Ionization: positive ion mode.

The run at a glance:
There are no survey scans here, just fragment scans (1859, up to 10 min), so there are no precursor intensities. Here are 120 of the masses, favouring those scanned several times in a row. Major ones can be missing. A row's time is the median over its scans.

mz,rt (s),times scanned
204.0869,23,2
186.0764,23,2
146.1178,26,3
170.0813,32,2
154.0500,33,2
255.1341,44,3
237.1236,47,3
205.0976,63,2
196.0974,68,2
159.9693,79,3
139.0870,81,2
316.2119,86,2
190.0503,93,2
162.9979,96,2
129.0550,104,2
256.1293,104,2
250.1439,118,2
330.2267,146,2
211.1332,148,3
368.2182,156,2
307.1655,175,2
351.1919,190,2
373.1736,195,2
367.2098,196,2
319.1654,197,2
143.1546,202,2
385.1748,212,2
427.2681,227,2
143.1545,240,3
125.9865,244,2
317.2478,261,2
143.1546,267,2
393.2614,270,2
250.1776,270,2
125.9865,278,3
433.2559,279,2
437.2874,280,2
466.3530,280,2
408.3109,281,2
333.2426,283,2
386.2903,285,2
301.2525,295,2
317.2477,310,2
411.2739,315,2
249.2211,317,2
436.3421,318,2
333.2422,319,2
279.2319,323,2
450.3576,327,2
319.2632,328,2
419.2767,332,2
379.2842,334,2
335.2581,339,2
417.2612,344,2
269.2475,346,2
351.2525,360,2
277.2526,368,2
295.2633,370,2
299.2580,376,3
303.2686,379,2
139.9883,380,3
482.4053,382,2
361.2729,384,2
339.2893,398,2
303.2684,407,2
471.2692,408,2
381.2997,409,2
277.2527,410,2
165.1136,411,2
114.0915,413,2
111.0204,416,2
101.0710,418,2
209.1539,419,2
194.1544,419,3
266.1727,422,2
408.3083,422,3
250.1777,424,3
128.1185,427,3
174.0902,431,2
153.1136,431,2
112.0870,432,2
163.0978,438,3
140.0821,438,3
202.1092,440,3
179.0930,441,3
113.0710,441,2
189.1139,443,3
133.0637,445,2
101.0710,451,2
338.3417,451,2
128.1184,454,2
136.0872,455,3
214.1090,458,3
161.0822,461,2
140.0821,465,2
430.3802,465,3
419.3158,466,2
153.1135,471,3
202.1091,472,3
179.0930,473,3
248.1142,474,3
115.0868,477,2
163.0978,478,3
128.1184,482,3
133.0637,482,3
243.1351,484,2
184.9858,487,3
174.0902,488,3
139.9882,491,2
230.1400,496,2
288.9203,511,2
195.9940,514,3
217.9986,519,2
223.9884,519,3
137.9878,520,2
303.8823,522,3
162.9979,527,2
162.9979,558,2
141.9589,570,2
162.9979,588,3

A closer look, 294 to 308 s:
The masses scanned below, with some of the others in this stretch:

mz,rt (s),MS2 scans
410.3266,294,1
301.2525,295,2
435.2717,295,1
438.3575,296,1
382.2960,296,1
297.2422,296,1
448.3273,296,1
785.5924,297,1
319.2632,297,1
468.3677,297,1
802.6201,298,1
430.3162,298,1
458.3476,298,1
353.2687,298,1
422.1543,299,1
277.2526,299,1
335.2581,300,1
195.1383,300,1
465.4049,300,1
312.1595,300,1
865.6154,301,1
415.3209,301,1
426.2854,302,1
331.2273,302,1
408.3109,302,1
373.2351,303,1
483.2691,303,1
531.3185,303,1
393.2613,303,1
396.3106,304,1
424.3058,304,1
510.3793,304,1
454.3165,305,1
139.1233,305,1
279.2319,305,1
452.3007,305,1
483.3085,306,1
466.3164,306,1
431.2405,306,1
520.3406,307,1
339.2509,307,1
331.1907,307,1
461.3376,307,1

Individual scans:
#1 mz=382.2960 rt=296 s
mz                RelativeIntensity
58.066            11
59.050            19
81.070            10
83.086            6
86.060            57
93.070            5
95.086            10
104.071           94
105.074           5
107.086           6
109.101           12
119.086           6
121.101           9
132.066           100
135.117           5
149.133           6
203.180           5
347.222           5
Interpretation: Tentative composition C22H40NO4+.
Peak formulas, by exact mass: 58.066 C3H8N+ | 59.050 C3H7O+ | 81.070 C6H9+ | 83.086 C6H11+ | 86.060 C4H8NO+ | 93.070 C7H9+ | 95.086 C7H11+ | 104.071 C4H10NO2+ | 107.086 C8H11+ | 109.101 C8H13+ | 119.086 C9H11+ | 121.101 C9H13+ | 132.066 C5H10NO3+ | 135.117 C10H15+ | 149.133 C11H17+ | 203.180 C15H23+

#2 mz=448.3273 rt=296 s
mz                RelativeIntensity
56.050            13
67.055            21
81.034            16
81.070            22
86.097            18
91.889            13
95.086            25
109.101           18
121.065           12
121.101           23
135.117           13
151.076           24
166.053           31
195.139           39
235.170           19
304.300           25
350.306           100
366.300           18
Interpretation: Fragments with one fitting formula: 151.076 C9H11O2+, 135.117 C10H15+, 121.101 C9H13+, 121.065 C8H9O+, 109.101 C8H13+, 95.086 C7H11+, 86.097 C5H12N+, 81.070 C6H9+, 81.034 C5H5O+, 67.055 C5H7+, 56.050 C3H6N+. Commonly read as 86.097 (leucine or isoleucine immonium), though other structures fit.

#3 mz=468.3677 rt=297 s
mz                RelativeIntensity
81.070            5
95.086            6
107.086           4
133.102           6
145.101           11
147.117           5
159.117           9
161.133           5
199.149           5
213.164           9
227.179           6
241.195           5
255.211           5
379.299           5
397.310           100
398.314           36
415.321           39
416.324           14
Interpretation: [M+NH4]+ of trihydroxycholestanoic acid (C27H46O5); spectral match. CC(CCCC(C)C1CCC2C3C(O)CC4CC(O)CCC4(C)C3CC(O)C12C)C(=O)O. Belongs to Steroids and steroid derivatives.
Peak formulas, by exact mass: 81.070 C6H9+ | 95.086 C7H11+ | 107.086 C8H11+ | 133.102 C10H13+ | 145.101 C11H13+ | 147.117 C11H15+ | 159.117 C12H15+ | 161.133 C12H17+ | 199.149 C15H19+ | 213.164 C16H21+ | 227.179 C17H23+ | 241.195 C18H25+ | 255.211 C19H27+ | 379.299 C27H39O+ | 397.310 C27H41O2+ | 415.321 C27H43O3+ (loss of 2 H2O + NH3)

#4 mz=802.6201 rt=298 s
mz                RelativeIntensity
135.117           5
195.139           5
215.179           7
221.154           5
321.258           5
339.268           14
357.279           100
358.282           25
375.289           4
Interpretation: Composition C48H84NO8+; not identified further. Another ion of the same compound would help confirm this.
Peak formulas, by exact mass: 135.117 C10H15+ | 195.139 C12H19O2+ | 215.179 C16H23+ | 221.154 C14H21O2+ | 321.258 C24H33+ | 339.268 C24H35O+ | 357.279 C24H37O2+ | 375.289 C24H39O3+

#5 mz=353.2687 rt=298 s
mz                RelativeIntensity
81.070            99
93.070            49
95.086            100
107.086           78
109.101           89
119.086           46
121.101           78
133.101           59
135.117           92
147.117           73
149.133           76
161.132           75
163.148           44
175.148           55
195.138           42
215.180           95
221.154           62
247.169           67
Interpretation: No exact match. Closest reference: Methyl Deoxycholate, COC(=O)CCC(C)C1CCC2C3CCC4CC(O)CCC4(C)C3CC(O)C12C ([M+H]+ 407.3156), shifted by -54.0470 (-C4H6). 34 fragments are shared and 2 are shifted. Formula C21H36O4, [M+H]+. The formula is firmer than the structure.
Peak formulas, by exact mass: 81.070 C6H9+ | 93.070 C7H9+ | 95.086 C7H11+ | 107.086 C8H11+ | 109.101 C8H13+ | 119.086 C9H11+ | 121.101 C9H13+ | 133.101 C10H13+ | 135.117 C10H15+ | 147.117 C11H15+ | 149.133 C11H17+ | 161.132 C12H17+ | 163.148 C12H19+ | 175.148 C13H19+ | 221.154 C14H21O2+

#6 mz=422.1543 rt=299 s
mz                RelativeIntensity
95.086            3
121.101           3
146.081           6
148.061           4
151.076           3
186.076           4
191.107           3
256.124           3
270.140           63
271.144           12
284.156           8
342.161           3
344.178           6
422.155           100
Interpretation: [M+H]+ of C20H24FN3O4S; a weak lead is CC(C)c1nc(N(C)S(C)(=O)=O)nc(-c2ccc(F)cc2)c1C=CC1OCCO1 or something close to it.
Peak formulas, by exact mass: 95.086 C7H11+ | 121.101 C9H13+ | 146.081 C6H12NO3+ | 148.061 C5H10NO4+ | 151.076 C9H11O2+ | 186.076 C8H12NO4+ | 256.124 C15H15FN3+ | 270.140 C16H17FN3+ | 284.156 C17H19FN3+ | 342.161 C19H21FN3O2+ (loss of CH4O2S) | 344.178 C19H23FN3O2+ (loss of CH2O2S) | 422.155 C20H25FN3O4S+ precursor

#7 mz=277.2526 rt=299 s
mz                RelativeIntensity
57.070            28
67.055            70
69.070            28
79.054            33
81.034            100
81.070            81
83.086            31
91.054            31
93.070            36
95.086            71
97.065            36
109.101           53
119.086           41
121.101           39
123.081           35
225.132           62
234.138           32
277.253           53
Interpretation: Composition C19H33O+; not identified further.
Peak formulas, by exact mass: 57.070 C4H9+ | 67.055 C5H7+ | 69.070 C5H9+ | 79.054 C6H7+ | 81.034 C5H5O+ | 81.070 C6H9+ | 83.086 C6H11+ | 91.054 C7H7+ | 93.070 C7H9+ | 95.086 C7H11+ | 97.065 C6H9O+ | 109.101 C8H13+ | 119.086 C9H11+ | 121.101 C9H13+ | 123.081 C8H11O+ | 277.253 C19H33O+ precursor

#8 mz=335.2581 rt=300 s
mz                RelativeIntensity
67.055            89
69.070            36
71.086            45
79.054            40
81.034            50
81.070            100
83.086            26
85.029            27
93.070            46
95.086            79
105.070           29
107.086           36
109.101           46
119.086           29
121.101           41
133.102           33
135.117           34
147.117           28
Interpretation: Composition C21H35O3+; not identified further.
Peak formulas, by exact mass: 67.055 C5H7+ | 69.070 C5H9+ | 71.086 C5H11+ | 79.054 C6H7+ | 81.034 C5H5O+ | 81.070 C6H9+ | 83.086 C6H11+ | 85.029 C4H5O2+ | 93.070 C7H9+ | 95.086 C7H11+ | 105.070 C8H9+ | 107.086 C8H11+ | 109.101 C8H13+ | 119.086 C9H11+ | 121.101 C9H13+ | 133.102 C10H13+ | 135.117 C10H15+ | 147.117 C11H15+

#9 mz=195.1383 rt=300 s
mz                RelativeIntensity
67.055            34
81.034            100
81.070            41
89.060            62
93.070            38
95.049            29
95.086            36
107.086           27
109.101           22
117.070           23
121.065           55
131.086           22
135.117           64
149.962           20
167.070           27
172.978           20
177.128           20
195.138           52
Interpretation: Composition C12H19O2+; not identified further.
Peak formulas, by exact mass: 67.055 C5H7+ | 81.034 C5H5O+ | 81.070 C6H9+ | 93.070 C7H9+ | 95.049 C6H7O+ | 95.086 C7H11+ | 107.086 C8H11+ (loss of C4H8O2) | 109.101 C8H13+ (loss of C4H6O2) | 117.070 C9H9+ | 121.065 C8H9O+ (loss of C4H10O) | 131.086 C10H11+ | 135.117 C10H15+ (loss of C2H4O2) | 177.128 C12H17O+ (loss of H2O) | 195.138 C12H19O2+ precursor

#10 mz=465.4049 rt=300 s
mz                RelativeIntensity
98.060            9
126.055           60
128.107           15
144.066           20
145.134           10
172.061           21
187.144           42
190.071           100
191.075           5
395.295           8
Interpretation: Fragments with one fitting formula: 172.061 C7H10NO4+, 145.134 C7H17N2O+, 144.066 C6H10NO3+, 128.107 C7H14NO+, 126.055 C6H8NO2+, 98.060 C5H8NO+.

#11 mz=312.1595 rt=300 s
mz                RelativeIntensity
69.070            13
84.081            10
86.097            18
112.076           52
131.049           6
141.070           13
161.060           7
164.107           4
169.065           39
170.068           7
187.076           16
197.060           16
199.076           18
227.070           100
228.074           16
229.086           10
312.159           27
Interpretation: [M+H]+ of C19H21NO3, probably Piperettine, O=C(C=CC=CC=Cc1ccc2c(c1)OCO2)N1CCCCC1.
Peak formulas, by exact mass: 69.070 C5H9+ | 84.081 C5H10N+ tetrahydropyridinium (piperidine type) | 86.097 C5H12N+ | 112.076 C6H10NO+ | 131.049 C9H7O+ | 141.070 C11H9+ | 161.060 C10H9O2+ | 164.107 C10H14NO+ | 169.065 C12H9O+ | 187.076 C12H11O2+ | 197.060 C13H9O2+ | 199.076 C13H11O2+ | 227.070 C14H11O3+ (loss of C5H11N) | 229.086 C14H13O3+ (loss of C5H9N) | 312.159 C19H22NO3+ precursor
Ranked candidates for C19H21NO3 [M+H]+: Piperettine, O=C(C=CC=CC=Cc1ccc2c(c1)OCO2)N1CCCCC1 (72%) | other (28%)

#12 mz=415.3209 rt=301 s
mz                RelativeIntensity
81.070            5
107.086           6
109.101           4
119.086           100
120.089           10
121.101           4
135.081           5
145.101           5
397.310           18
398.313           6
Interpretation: Comes out with scan 3, and together they fit one molecule, C27H46O5, as [M+NH4]+ there and [M+H-2H2O]+ here. So this ion is probably C27H43O3+.
Peak formulas, by exact mass: 81.070 C6H9+ | 107.086 C8H11+ | 109.101 C8H13+ | 119.086 C9H11+ | 121.101 C9H13+ | 135.081 C9H11O+ | 145.101 C11H13+ | 397.310 C27H41O2+ (loss of H2O)

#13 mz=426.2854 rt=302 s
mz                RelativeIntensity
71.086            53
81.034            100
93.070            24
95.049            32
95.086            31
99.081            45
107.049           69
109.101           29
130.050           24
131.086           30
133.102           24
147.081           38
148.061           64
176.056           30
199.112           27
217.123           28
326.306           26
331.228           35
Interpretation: Tentative composition C23H40NO6+.
Peak formulas, by exact mass: 71.086 C5H11+ | 81.034 C5H5O+ | 93.070 C7H9+ | 95.049 C6H7O+ | 95.086 C7H11+ | 99.081 C6H11O+ | 107.049 C7H7O+ | 109.101 C8H13+ | 130.050 C5H8NO3+ | 131.086 C10H11+ | 133.102 C10H13+ | 147.081 C10H11O+ | 148.061 C5H10NO4+ | 176.056 C6H10NO5+ | 199.112 C14H15O+ | 217.123 C14H17O2+ | 326.306 C20H40NO2+ (loss of C3O4) | 331.228 C21H31O3+

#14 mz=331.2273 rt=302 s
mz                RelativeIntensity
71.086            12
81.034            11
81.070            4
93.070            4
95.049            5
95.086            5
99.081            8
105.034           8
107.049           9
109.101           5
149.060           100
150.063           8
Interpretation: Tentative composition C21H31O3+. The call may need more than this one scan.
Peak formulas, by exact mass: 71.086 C5H11+ | 81.034 C5H5O+ | 81.070 C6H9+ | 93.070 C7H9+ | 95.049 C6H7O+ | 95.086 C7H11+ | 99.081 C6H11O+ | 105.034 C7H5O+ | 107.049 C7H7O+ | 109.101 C8H13+ | 149.060 C9H9O2+

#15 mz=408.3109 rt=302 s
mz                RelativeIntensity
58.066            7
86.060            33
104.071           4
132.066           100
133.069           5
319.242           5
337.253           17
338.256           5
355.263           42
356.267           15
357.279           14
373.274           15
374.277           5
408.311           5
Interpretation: Composition C24H42NO4+; not identified further. Class: Steroids and steroid derivatives. A better scan would help confirm this.
Peak formulas, by exact mass: 319.242 C24H31+ | 337.253 C24H33O+ | 355.263 C24H35O2+ (loss of 2 H2O + NH3) | 373.274 C24H37O3+ (loss of H2O + NH3) | 408.311 C24H42NO4+ precursor

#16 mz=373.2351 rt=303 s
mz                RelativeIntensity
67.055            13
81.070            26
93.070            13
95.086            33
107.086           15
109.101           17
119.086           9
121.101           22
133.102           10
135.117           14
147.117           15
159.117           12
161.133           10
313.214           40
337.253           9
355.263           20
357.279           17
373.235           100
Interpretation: Likely formula C21H34O4 ([M+Na]+, ion C21H34NaO4+).
Peak formulas, by exact mass: 67.055 C5H7+ | 81.070 C6H9+ | 93.070 C7H9+ | 95.086 C7H11+ | 107.086 C8H11+ | 109.101 C8H13+ | 119.086 C9H11+ | 121.101 C9H13+ | 133.102 C10H13+ | 135.117 C10H15+ | 147.117 C11H15+ | 159.117 C12H15+ | 161.133 C12H17+ | 313.214 C19H30NaO2+ (loss of C2H4O2) | 373.235 C21H34NaO4+ precursor

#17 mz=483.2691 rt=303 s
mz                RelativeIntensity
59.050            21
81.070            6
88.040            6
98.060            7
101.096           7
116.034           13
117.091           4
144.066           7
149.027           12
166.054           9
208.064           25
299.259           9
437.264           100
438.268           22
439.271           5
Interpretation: Precursor loses CH2O2 to 437.264. Fragments with one fitting formula: 116.034 C4H6NO3+, 101.096 C6H13O+, 98.060 C5H8NO+, 88.040 C3H6NO2+, 81.070 C6H9+, 59.050 C3H7O+.

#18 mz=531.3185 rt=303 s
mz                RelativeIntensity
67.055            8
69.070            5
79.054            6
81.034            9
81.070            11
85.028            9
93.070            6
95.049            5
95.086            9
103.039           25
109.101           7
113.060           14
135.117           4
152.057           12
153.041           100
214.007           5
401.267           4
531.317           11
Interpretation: Fragments with one fitting formula: 113.060 C6H9O2+, 109.101 C8H13+, 103.039 C4H7O3+, 95.086 C7H11+, 95.049 C6H7O+, 93.070 C7H9+, 85.028 C4H5O2+, 81.070 C6H9+, 81.034 C5H5O+, 79.054 C6H7+, 69.070 C5H9+, 67.055 C5H7+.

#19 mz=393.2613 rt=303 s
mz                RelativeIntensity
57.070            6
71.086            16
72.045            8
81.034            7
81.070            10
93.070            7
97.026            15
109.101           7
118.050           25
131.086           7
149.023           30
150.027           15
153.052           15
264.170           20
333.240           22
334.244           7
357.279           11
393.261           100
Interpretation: Composition C21H38NaO5+; not identified further. Another ion of the same compound would help confirm this.
Peak formulas, by exact mass: 57.070 C4H9+ | 71.086 C5H11+ | 81.034 C5H5O+ | 81.070 C6H9+ | 93.070 C7H9+ | 97.026 C3H6NaO2+ | 109.101 C8H13+ | 131.086 C10H11+ | 153.052 C6H10NaO3+ | 333.240 C19H34NaO3+ (loss of C2H4O2) | 393.261 C21H38NaO5+ precursor

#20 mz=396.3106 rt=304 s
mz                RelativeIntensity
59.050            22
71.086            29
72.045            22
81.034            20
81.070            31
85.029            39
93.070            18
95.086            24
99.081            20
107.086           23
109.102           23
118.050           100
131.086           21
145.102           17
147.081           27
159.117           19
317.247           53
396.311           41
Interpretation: Composition C23H42NO4+; not identified further.
Peak formulas, by exact mass: 59.050 C3H7O+ | 71.086 C5H11+ | 72.045 C3H6NO+ | 81.034 C5H5O+ | 81.070 C6H9+ | 85.029 C4H5O2+ | 93.070 C7H9+ | 95.086 C7H11+ | 99.081 C6H11O+ | 107.086 C8H11+ | 109.102 C8H13+ | 118.050 C4H8NO3+ | 131.086 C10H11+ | 145.102 C11H13+ | 147.081 C10H11O+ | 159.117 C12H15+ | 317.247 C21H33O2+ | 396.311 C23H42NO4+ precursor

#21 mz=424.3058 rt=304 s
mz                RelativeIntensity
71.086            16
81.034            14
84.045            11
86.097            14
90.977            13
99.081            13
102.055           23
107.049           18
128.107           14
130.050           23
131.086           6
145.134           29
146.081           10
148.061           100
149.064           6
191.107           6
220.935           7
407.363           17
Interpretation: Likely formula C24H41NO5 ([M+H]+, ion C24H42NO5+). Class: Carboxylic acids and derivatives.
Peak formulas, by exact mass: 71.086 C5H11+ | 81.034 C5H5O+ | 84.045 C4H6NO+ | 86.097 C5H12N+ | 99.081 C6H11O+ | 102.055 C4H8NO2+ | 107.049 C7H7O+ | 128.107 C7H14NO+ | 130.050 C5H8NO3+ | 131.086 C10H11+ | 146.081 C6H12NO3+ | 148.061 C5H10NO4+ | 191.107 C12H15O2+

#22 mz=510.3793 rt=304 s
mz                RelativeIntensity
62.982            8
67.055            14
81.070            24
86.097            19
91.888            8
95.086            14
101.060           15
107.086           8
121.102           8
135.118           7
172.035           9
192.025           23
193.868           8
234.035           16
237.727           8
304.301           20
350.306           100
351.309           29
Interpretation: Tentative composition C29H52NO6+.
Peak formulas, by exact mass: 67.055 C5H7+ | 81.070 C6H9+ | 86.097 C5H12N+ | 95.086 C7H11+ | 101.060 C5H9O2+ | 107.086 C8H11+ | 121.102 C9H13+ | 135.118 C10H15+ | 304.301 C21H38N+ | 350.306 C22H40NO2+

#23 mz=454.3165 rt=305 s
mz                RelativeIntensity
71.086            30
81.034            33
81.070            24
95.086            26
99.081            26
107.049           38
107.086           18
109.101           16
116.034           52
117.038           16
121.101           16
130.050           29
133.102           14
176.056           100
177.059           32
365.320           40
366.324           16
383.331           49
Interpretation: Tentative composition C25H44NO6+.
Peak formulas, by exact mass: 71.086 C5H11+ | 81.034 C5H5O+ | 81.070 C6H9+ | 95.086 C7H11+ | 99.081 C6H11O+ | 107.049 C7H7O+ | 107.086 C8H11+ | 109.101 C8H13+ | 121.101 C9H13+ | 133.102 C10H13+ | 176.056 C6H10NO5+

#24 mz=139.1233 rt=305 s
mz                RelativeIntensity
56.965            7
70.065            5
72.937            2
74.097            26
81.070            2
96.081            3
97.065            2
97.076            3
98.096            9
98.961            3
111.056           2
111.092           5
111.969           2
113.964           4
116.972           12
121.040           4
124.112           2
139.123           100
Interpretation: Tentative composition C8H15N2+. A better scan would help confirm this.
Peak formulas, by exact mass: 70.065 C4H8N+ (loss of C4H7N) | 74.097 C4H12N+ (loss of C4H3N) | 81.070 C6H9+ (loss of C2H6N2) | 96.081 C6H10N+ (loss of C2H5N) | 97.076 C5H9N2+ (loss of C3H6) | 98.096 C6H12N+ (loss of C2H3N) | 111.092 C6H11N2+ (loss of C2H4) | 139.123 C8H15N2+ precursor

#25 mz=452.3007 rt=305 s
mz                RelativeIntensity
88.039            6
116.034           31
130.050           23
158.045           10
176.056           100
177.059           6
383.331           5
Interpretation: Ranked ion formulas (unconfirmed): C25H42NO6+ 0.76. Assuming C25H42NO6+: assigned product ions: 176.056 C6H10NO5+, 158.045 C6H8NO4+, 130.050 C5H8NO3+, 116.034 C4H6NO3+, 88.039 C3H6NO2+. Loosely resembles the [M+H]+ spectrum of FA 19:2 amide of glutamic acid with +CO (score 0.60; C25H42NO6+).

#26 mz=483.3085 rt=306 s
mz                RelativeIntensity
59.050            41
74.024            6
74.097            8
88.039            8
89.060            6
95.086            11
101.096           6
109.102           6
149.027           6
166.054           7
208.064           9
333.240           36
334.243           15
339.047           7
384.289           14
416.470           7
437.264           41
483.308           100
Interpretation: Tentative composition C28H44NaO5+. Another ion of the same compound would help confirm this.

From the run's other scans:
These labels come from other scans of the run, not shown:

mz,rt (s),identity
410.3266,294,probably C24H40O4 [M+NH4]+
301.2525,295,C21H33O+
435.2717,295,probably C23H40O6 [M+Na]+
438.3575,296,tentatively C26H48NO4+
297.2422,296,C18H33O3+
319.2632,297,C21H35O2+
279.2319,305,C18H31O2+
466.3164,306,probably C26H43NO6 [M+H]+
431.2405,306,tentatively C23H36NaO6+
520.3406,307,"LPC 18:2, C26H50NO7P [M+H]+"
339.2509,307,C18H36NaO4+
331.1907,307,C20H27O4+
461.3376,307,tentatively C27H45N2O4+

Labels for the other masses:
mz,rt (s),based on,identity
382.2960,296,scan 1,tentatively C22H40NO4+
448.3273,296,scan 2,not assigned
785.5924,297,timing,probably [2M+H]+ of the molecule that gives 410.3266 (C24H40O4)
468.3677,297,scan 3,"putatively trihydroxycholestanoic acid, C27H46O5 [M+NH4]+"
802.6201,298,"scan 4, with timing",probably [2M+NH4]+ of the molecule that gives 410.3266 (C24H40O4)
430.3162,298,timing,probably [M+NH4]+ of the molecule that gives 435.2717 (C23H40O6)
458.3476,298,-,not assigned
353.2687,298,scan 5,probably C21H36O4 [M+H]+
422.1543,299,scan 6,"tentatively CC(C)c1nc(N(C)S(C)(=O)=O)nc(-c2ccc(F)cc2)c1C=CC1OCCO1 or an isomer, C20H24FN3O4S [M+H]+"
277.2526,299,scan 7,C19H33O+
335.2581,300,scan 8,C21H35O3+
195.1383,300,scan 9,C12H19O2+
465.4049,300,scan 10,not assigned
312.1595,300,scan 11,"likely Piperettine, C19H21NO3 [M+H]+"
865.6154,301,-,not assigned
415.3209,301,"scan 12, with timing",probably [M+H-2H2O]+ of the molecule that gives 468.3677 (putatively trihydroxycholestanoic acid)
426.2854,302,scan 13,tentatively C23H40NO6+
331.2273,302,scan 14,tentatively C21H31O3+
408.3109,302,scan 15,probably C24H42NO4+
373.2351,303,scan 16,probably C21H34O4 [M+Na]+
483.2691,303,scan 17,not assigned
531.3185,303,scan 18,not assigned
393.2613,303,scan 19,probably C21H38NaO5+
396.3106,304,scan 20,C23H42NO4+
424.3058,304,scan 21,probably C24H41NO5 [M+H]+
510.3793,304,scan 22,tentatively C29H52NO6+
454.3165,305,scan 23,tentatively C25H44NO6+
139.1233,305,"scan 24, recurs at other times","tentatively C8H15N2+ (perhaps background, or a peak's tail)"
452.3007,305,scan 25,not assigned
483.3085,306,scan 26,tentatively C28H44NaO5+

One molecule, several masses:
- At 294 s, 3 masses probably come from one molecule, C24H40O4: 410.3266 [M+NH4]+, 785.5924 [2M+H]+ and 802.6201 [2M+NH4]+.
- At 295 s, 2 masses probably come from one molecule, C23H40O6: 435.2717 [M+Na]+ and 430.3162 [M+NH4]+.
- At 297 s, 2 masses probably come from one molecule, putatively trihydroxycholestanoic acid (C27H46O5): 468.3677 [M+NH4]+ and 415.3209 [M+H-2H2O]+.